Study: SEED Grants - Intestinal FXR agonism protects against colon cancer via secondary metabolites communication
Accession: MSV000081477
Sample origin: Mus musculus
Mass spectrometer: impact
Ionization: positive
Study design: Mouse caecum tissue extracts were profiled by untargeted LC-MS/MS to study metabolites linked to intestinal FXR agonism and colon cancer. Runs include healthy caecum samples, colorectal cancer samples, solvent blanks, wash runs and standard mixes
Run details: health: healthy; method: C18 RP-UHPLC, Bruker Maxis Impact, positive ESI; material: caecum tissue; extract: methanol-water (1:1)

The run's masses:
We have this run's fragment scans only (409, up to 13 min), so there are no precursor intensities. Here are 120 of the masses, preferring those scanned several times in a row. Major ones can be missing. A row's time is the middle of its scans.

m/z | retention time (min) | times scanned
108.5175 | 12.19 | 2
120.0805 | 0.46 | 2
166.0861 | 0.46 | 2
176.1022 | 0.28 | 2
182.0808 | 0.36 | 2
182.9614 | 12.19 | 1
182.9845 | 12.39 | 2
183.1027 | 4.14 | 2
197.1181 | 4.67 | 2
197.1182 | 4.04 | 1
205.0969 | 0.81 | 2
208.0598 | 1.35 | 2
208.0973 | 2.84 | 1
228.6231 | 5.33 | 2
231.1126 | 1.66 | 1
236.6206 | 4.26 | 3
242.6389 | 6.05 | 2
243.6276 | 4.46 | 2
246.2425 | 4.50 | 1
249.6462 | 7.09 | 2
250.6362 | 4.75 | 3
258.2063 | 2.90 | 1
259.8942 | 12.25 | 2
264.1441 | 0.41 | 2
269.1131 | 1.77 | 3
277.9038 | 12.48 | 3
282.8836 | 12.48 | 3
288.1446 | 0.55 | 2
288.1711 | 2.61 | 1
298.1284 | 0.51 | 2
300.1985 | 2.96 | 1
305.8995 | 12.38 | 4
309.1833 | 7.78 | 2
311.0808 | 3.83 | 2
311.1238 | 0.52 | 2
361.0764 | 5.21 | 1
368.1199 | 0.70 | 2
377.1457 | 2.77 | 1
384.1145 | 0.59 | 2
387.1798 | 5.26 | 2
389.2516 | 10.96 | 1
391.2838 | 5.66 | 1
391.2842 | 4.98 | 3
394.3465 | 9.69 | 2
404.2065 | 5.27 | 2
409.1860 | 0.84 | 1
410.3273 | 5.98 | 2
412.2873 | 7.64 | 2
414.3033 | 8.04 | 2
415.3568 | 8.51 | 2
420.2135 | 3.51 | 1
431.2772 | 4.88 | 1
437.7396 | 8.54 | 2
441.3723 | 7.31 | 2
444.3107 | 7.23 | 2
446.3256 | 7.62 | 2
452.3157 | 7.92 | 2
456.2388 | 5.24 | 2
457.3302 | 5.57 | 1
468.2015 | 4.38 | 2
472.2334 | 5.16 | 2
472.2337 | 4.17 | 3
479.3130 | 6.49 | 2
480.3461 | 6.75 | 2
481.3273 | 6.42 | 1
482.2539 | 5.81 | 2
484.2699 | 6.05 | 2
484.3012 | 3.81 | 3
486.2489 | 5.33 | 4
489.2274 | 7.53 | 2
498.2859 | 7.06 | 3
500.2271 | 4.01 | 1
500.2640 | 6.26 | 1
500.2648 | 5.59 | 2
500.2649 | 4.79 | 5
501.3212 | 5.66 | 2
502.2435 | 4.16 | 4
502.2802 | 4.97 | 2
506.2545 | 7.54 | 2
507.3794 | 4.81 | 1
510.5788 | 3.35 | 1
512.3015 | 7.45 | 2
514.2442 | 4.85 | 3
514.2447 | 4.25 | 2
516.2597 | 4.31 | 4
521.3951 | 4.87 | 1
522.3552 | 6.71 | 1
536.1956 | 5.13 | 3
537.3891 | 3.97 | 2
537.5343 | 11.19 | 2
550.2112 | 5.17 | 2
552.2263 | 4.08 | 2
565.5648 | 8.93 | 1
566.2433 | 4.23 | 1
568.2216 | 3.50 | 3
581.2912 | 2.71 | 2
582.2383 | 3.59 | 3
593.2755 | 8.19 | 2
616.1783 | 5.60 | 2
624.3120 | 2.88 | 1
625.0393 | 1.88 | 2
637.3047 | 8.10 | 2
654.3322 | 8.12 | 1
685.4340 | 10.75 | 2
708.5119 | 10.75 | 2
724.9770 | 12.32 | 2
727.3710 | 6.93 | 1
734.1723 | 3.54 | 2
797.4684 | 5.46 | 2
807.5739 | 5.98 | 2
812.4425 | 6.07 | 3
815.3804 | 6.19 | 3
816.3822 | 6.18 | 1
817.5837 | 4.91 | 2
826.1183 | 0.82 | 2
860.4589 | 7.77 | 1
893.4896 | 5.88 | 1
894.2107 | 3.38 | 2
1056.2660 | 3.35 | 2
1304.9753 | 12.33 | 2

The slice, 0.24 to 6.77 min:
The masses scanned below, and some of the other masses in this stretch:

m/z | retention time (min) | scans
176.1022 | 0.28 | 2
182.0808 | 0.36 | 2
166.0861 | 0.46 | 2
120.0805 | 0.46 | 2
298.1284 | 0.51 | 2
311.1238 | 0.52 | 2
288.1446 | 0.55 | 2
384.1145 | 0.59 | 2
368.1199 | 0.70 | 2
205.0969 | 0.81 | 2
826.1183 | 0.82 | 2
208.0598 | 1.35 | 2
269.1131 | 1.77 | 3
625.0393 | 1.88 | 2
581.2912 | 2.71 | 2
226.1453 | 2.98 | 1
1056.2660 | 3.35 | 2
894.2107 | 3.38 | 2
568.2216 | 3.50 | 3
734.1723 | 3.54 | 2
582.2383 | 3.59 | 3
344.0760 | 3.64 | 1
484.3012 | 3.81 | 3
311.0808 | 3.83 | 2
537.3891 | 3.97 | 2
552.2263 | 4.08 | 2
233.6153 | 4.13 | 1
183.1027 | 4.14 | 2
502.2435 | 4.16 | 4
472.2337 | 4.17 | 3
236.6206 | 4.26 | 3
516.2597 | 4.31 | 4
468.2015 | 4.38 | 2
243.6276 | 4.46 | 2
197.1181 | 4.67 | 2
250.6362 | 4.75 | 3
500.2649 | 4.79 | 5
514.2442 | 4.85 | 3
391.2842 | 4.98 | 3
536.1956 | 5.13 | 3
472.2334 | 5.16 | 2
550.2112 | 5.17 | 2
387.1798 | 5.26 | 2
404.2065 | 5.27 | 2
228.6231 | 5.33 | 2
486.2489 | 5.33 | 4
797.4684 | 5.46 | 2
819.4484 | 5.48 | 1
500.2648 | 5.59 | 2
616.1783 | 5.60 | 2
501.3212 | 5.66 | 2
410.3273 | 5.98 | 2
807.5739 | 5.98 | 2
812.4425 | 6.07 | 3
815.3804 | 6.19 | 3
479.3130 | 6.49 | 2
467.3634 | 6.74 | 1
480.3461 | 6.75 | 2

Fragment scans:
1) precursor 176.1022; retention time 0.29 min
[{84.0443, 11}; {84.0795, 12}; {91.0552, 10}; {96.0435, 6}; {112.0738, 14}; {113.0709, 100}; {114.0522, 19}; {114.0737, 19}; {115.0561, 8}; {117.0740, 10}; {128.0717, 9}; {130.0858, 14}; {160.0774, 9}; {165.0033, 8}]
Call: Ion C6H14N3O3+, likely [M+H]+ of C6H13N3O3; structure open. Class: Carboxylic acids and derivatives. This scan alone may not settle the call.
Possible structures for C6H13N3O3 [M+H]+ (probability): Citrulline, NC(=O)NCCCC(N)C(=O)O, p=0.35; none of these, p=0.65

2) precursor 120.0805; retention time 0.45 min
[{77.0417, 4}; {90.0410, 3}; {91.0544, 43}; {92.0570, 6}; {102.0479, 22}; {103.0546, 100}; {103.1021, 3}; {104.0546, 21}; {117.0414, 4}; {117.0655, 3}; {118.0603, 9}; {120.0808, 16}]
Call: Losses from the precursor: NH3 to 103.0546. The ion is C8H10N+. This scan alone may not settle the call.

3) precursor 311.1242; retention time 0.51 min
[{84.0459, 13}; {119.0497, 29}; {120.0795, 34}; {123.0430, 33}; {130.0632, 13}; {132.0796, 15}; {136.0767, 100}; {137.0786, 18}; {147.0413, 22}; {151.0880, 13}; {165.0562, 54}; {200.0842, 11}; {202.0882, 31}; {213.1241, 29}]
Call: Tentative composition C14H19N2O6+.

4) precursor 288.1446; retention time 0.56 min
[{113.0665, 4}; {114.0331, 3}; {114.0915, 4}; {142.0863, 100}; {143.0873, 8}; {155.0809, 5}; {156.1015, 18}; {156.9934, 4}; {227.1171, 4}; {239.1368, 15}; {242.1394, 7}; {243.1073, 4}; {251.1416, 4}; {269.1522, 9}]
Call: Losses from the precursor: C5H8O4 to 156.1015, C6H10O4 to 142.0863. Tentative composition C13H22NO6+. This scan alone may not settle the call.

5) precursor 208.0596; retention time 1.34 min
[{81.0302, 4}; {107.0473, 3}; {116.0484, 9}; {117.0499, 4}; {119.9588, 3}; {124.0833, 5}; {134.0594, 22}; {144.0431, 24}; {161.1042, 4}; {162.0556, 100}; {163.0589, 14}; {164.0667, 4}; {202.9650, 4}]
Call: Losses from the precursor: CH2O2 + H2O to 144.0431, C2H2O3 to 134.0594. Tentative composition C10H10NO4+. This ion alone may not settle the call.

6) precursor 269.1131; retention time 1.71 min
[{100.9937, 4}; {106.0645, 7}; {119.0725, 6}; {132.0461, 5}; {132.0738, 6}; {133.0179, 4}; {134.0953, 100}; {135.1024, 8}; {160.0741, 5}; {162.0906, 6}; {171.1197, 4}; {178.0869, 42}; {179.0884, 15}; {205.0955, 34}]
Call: The ion is C12H17N2O5+. This scan alone may not settle the call.

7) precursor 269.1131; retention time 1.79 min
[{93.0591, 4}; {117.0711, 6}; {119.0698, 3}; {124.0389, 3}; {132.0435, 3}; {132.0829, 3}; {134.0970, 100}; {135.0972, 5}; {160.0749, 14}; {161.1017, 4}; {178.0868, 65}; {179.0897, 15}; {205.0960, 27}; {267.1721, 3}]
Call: Losses from the precursor: CH2O2 + H2O to 205.0960. The ion is C12H17N2O5+. This scan alone may not settle the call.

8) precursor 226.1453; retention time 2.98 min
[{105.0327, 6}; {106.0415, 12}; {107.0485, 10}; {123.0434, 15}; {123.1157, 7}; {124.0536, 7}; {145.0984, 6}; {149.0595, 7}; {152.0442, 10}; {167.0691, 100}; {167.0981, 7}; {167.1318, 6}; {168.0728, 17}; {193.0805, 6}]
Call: No confident formula. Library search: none.

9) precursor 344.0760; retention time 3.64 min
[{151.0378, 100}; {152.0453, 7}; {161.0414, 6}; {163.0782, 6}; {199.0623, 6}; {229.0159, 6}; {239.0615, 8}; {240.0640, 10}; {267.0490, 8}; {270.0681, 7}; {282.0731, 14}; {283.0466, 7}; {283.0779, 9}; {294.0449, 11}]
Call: Tentative composition C17H14NO7+.

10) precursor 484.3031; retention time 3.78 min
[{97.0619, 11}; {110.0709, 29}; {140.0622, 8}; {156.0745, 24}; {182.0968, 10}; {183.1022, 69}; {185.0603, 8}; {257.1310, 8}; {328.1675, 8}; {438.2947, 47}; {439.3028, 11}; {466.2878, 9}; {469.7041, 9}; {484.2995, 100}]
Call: By mass alone: 110.0709 C5H8N3+. No confident formula. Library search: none.

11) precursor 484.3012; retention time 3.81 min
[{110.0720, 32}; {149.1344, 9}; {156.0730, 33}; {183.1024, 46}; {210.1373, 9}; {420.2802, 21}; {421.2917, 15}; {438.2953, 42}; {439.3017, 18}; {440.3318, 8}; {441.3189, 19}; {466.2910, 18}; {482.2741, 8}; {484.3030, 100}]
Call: Losses from the precursor: H2O to 466.2910, CH2O2 to 438.2953. No confident formula. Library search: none.

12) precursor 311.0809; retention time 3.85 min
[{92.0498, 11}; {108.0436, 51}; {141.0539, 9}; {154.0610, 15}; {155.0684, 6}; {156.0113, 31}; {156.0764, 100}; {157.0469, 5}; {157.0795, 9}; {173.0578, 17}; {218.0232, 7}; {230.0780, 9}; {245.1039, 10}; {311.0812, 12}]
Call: [M+H]+ of C12H14N4O4S, probably Sulfadimethoxine, COc1cc(NS(=O)(=O)c2ccc(N)cc2)nc(OC)n1. Class: Benzene and substituted derivatives.
Possible structures for C12H14N4O4S [M+H]+ (probability): Sulfadimethoxine, COc1cc(NS(=O)(=O)c2ccc(N)cc2)nc(OC)n1, p=0.78; sulphamoprine, COc1cc(OC)nc(NS(=O)(=O)c2ccc(N)cc2)n1, p=0.09; Sulfadoxine, COc1ncnc(NS(=O)(=O)c2ccc(N)cc2)c1OC, p=0.05; none of these, p=0.08

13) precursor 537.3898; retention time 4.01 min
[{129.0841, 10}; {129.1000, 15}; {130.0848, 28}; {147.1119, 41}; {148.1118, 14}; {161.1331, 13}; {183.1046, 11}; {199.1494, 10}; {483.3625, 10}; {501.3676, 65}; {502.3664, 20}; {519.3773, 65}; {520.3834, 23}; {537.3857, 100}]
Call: Losses from the precursor: H2O to 519.3773, 2 H2O to 501.3676. Ion C30H53N2O6+, likely [M+H]+ of C30H52N2O6; structure open.

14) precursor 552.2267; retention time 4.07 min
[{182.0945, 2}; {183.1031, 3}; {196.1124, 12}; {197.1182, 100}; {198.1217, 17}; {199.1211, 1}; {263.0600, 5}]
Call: Tentative composition C23H38NO14+. This scan alone may not settle the call.

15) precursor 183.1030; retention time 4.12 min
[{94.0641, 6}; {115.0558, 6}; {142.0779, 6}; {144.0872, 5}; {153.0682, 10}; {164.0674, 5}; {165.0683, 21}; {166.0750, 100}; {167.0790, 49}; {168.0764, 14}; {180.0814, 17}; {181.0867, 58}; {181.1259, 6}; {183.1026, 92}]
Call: Losses from the precursor: NH3 to 166.0750. No confident formula. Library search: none.

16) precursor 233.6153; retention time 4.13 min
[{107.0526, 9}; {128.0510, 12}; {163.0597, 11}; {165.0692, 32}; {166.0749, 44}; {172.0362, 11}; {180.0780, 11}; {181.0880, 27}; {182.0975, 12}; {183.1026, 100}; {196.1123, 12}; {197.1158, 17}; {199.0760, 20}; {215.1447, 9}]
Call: No confident formula. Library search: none.

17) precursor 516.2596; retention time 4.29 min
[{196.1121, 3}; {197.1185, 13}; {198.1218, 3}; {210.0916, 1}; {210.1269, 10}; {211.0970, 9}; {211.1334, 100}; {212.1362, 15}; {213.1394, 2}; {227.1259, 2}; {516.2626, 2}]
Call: Tentative composition C28H38NO8+. This scan alone may not settle the call.

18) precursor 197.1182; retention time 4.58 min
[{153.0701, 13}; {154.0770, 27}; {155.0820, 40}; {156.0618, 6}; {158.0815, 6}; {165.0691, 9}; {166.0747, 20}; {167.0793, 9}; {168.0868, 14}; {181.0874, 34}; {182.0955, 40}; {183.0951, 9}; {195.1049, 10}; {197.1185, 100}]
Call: Losses from the precursor: CH5N to 166.0747. By mass alone: 153.0701 C12H9+. No confident formula. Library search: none.

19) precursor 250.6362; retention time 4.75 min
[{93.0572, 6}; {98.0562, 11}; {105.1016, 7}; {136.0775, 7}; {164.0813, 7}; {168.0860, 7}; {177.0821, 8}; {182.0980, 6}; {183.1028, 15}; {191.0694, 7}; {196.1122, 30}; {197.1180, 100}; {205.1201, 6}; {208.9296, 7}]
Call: No confident formula. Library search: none.

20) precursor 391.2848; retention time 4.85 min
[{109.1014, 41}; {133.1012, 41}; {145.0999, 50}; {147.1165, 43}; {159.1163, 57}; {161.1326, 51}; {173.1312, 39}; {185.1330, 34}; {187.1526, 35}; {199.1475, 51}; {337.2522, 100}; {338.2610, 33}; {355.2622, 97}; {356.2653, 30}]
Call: Losses from the precursor: 2 H2O to 355.2622, 3 H2O to 337.2522. Ion C24H39O4+, likely [M+H]+ of C24H38O4; structure open. Class: Steroids and steroid derivatives.
Possible structures for C24H38O4 [M+H]+ (probability): 3beta,6beta-Dihydroxychol-4-en-24-oic Acid, CC(CCC(=O)O)C1CCC2C3CC(O)C4=CC(O)CCC4(C)C3CCC12C, p=0.06; 3beta,7beta-Dihydroxychol-5-en-24-oic Acid, CC(CCC(=O)O)C1CCC2C3C(O)C=C4CC(O)CCC4(C)C3CCC12C, p=0.06; none of these, p=0.88

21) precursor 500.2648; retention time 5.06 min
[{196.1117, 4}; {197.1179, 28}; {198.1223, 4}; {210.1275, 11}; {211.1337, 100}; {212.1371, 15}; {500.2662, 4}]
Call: Tentative composition C28H38NO7+. This scan alone may not settle the call.

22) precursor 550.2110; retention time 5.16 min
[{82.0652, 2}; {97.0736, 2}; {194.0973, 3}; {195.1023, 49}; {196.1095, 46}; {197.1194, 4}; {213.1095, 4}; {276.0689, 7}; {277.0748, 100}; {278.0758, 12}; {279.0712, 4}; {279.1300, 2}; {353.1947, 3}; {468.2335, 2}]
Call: No confident formula. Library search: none.

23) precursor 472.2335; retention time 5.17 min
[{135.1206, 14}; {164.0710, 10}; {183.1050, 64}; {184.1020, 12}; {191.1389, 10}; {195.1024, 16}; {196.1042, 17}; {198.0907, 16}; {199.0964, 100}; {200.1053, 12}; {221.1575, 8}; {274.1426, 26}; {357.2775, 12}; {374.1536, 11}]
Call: No confident formula. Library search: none.

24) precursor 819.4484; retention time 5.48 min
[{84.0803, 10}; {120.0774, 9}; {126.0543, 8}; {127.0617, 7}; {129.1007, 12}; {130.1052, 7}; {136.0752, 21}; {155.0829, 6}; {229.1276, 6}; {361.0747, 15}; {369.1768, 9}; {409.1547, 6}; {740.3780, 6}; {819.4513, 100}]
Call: By mass alone: 136.0752 C8H10NO+, 126.0543 C6H8NO2+, 84.0803 C5H10N+. No confident formula. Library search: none.

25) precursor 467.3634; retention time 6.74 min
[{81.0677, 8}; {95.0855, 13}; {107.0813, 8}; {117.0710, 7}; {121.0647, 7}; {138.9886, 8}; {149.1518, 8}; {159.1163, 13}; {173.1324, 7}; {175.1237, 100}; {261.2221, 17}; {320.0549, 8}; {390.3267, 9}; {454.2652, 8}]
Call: By mass alone: 173.1324 C13H17+, 159.1163 C12H15+, 121.0647 C8H9O+, 107.0813 C3H11N2O2+, 95.0855 C7H11+. No confident formula. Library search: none.

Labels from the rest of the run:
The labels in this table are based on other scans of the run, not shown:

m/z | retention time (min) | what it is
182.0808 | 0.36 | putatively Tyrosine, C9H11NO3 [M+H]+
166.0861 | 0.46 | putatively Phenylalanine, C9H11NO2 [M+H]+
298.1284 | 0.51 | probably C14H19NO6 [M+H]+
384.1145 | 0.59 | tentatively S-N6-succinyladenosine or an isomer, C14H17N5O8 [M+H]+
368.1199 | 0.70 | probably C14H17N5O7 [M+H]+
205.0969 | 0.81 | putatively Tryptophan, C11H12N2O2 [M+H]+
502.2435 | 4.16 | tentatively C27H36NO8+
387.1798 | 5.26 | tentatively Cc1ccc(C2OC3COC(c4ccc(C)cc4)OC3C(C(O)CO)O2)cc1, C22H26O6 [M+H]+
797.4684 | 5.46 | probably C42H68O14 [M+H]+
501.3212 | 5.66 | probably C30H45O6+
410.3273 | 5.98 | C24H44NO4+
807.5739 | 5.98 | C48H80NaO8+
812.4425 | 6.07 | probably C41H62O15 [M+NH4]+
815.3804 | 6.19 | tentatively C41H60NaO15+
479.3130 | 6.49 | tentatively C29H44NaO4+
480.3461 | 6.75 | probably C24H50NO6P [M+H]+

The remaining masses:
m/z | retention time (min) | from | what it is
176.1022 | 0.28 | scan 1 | probably C6H13N3O3 [M+H]+
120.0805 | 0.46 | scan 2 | probably C8H10N+
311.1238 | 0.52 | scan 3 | tentatively C14H19N2O6+
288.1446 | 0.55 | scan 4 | tentatively C13H22NO6+
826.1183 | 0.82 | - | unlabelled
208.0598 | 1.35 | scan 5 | tentatively C10H10NO4+
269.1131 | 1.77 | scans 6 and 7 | probably C12H17N2O5+
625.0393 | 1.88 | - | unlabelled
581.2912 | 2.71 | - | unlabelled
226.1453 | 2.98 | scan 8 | unlabelled
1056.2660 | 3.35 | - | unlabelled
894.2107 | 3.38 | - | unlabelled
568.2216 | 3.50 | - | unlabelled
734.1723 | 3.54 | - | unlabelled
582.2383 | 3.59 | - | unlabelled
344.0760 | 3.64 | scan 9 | tentatively C17H14NO7+
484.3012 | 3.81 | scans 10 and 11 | unlabelled
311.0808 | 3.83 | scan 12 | likely Sulfadimethoxine, C12H14N4O4S [M+H]+, often an added standard
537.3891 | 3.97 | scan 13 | probably C30H52N2O6 [M+H]+
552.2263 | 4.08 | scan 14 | tentatively C23H38NO14+
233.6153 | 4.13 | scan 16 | unlabelled
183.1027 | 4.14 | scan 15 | unlabelled
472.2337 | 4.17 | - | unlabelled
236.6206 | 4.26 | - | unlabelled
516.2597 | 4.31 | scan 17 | tentatively C28H38NO8+
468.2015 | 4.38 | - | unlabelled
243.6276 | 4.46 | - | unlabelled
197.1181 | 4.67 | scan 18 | unlabelled
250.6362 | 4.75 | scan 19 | unlabelled
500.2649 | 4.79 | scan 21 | tentatively C28H38NO7+
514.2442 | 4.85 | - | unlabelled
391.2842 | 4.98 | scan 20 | probably C24H38O4 [M+H]+
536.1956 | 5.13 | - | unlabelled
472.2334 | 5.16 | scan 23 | unlabelled
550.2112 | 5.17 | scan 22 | unlabelled
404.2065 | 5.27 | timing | probably [M+NH4]+ of the molecule that gives 387.1798 (C22H26O6)
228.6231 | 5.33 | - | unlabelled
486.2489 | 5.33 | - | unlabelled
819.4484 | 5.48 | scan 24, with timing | probably [M+Na]+ of the molecule that gives 797.4684 (C42H68O14)
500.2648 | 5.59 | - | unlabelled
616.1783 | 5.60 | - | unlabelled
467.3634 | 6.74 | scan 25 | unlabelled

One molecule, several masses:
- At 5.26 min, 2 masses probably come from one molecule, tentatively Cc1ccc(C2OC3COC(c4ccc(C)cc4)OC3C(C(O)CO)O2)cc1 (C22H26O6): 387.1798 [M+H]+ and 404.2065 [M+NH4]+.
- At 5.46 min, 2 masses probably come from one molecule, C42H68O14: 797.4684 [M+H]+ and 819.4484 [M+Na]+.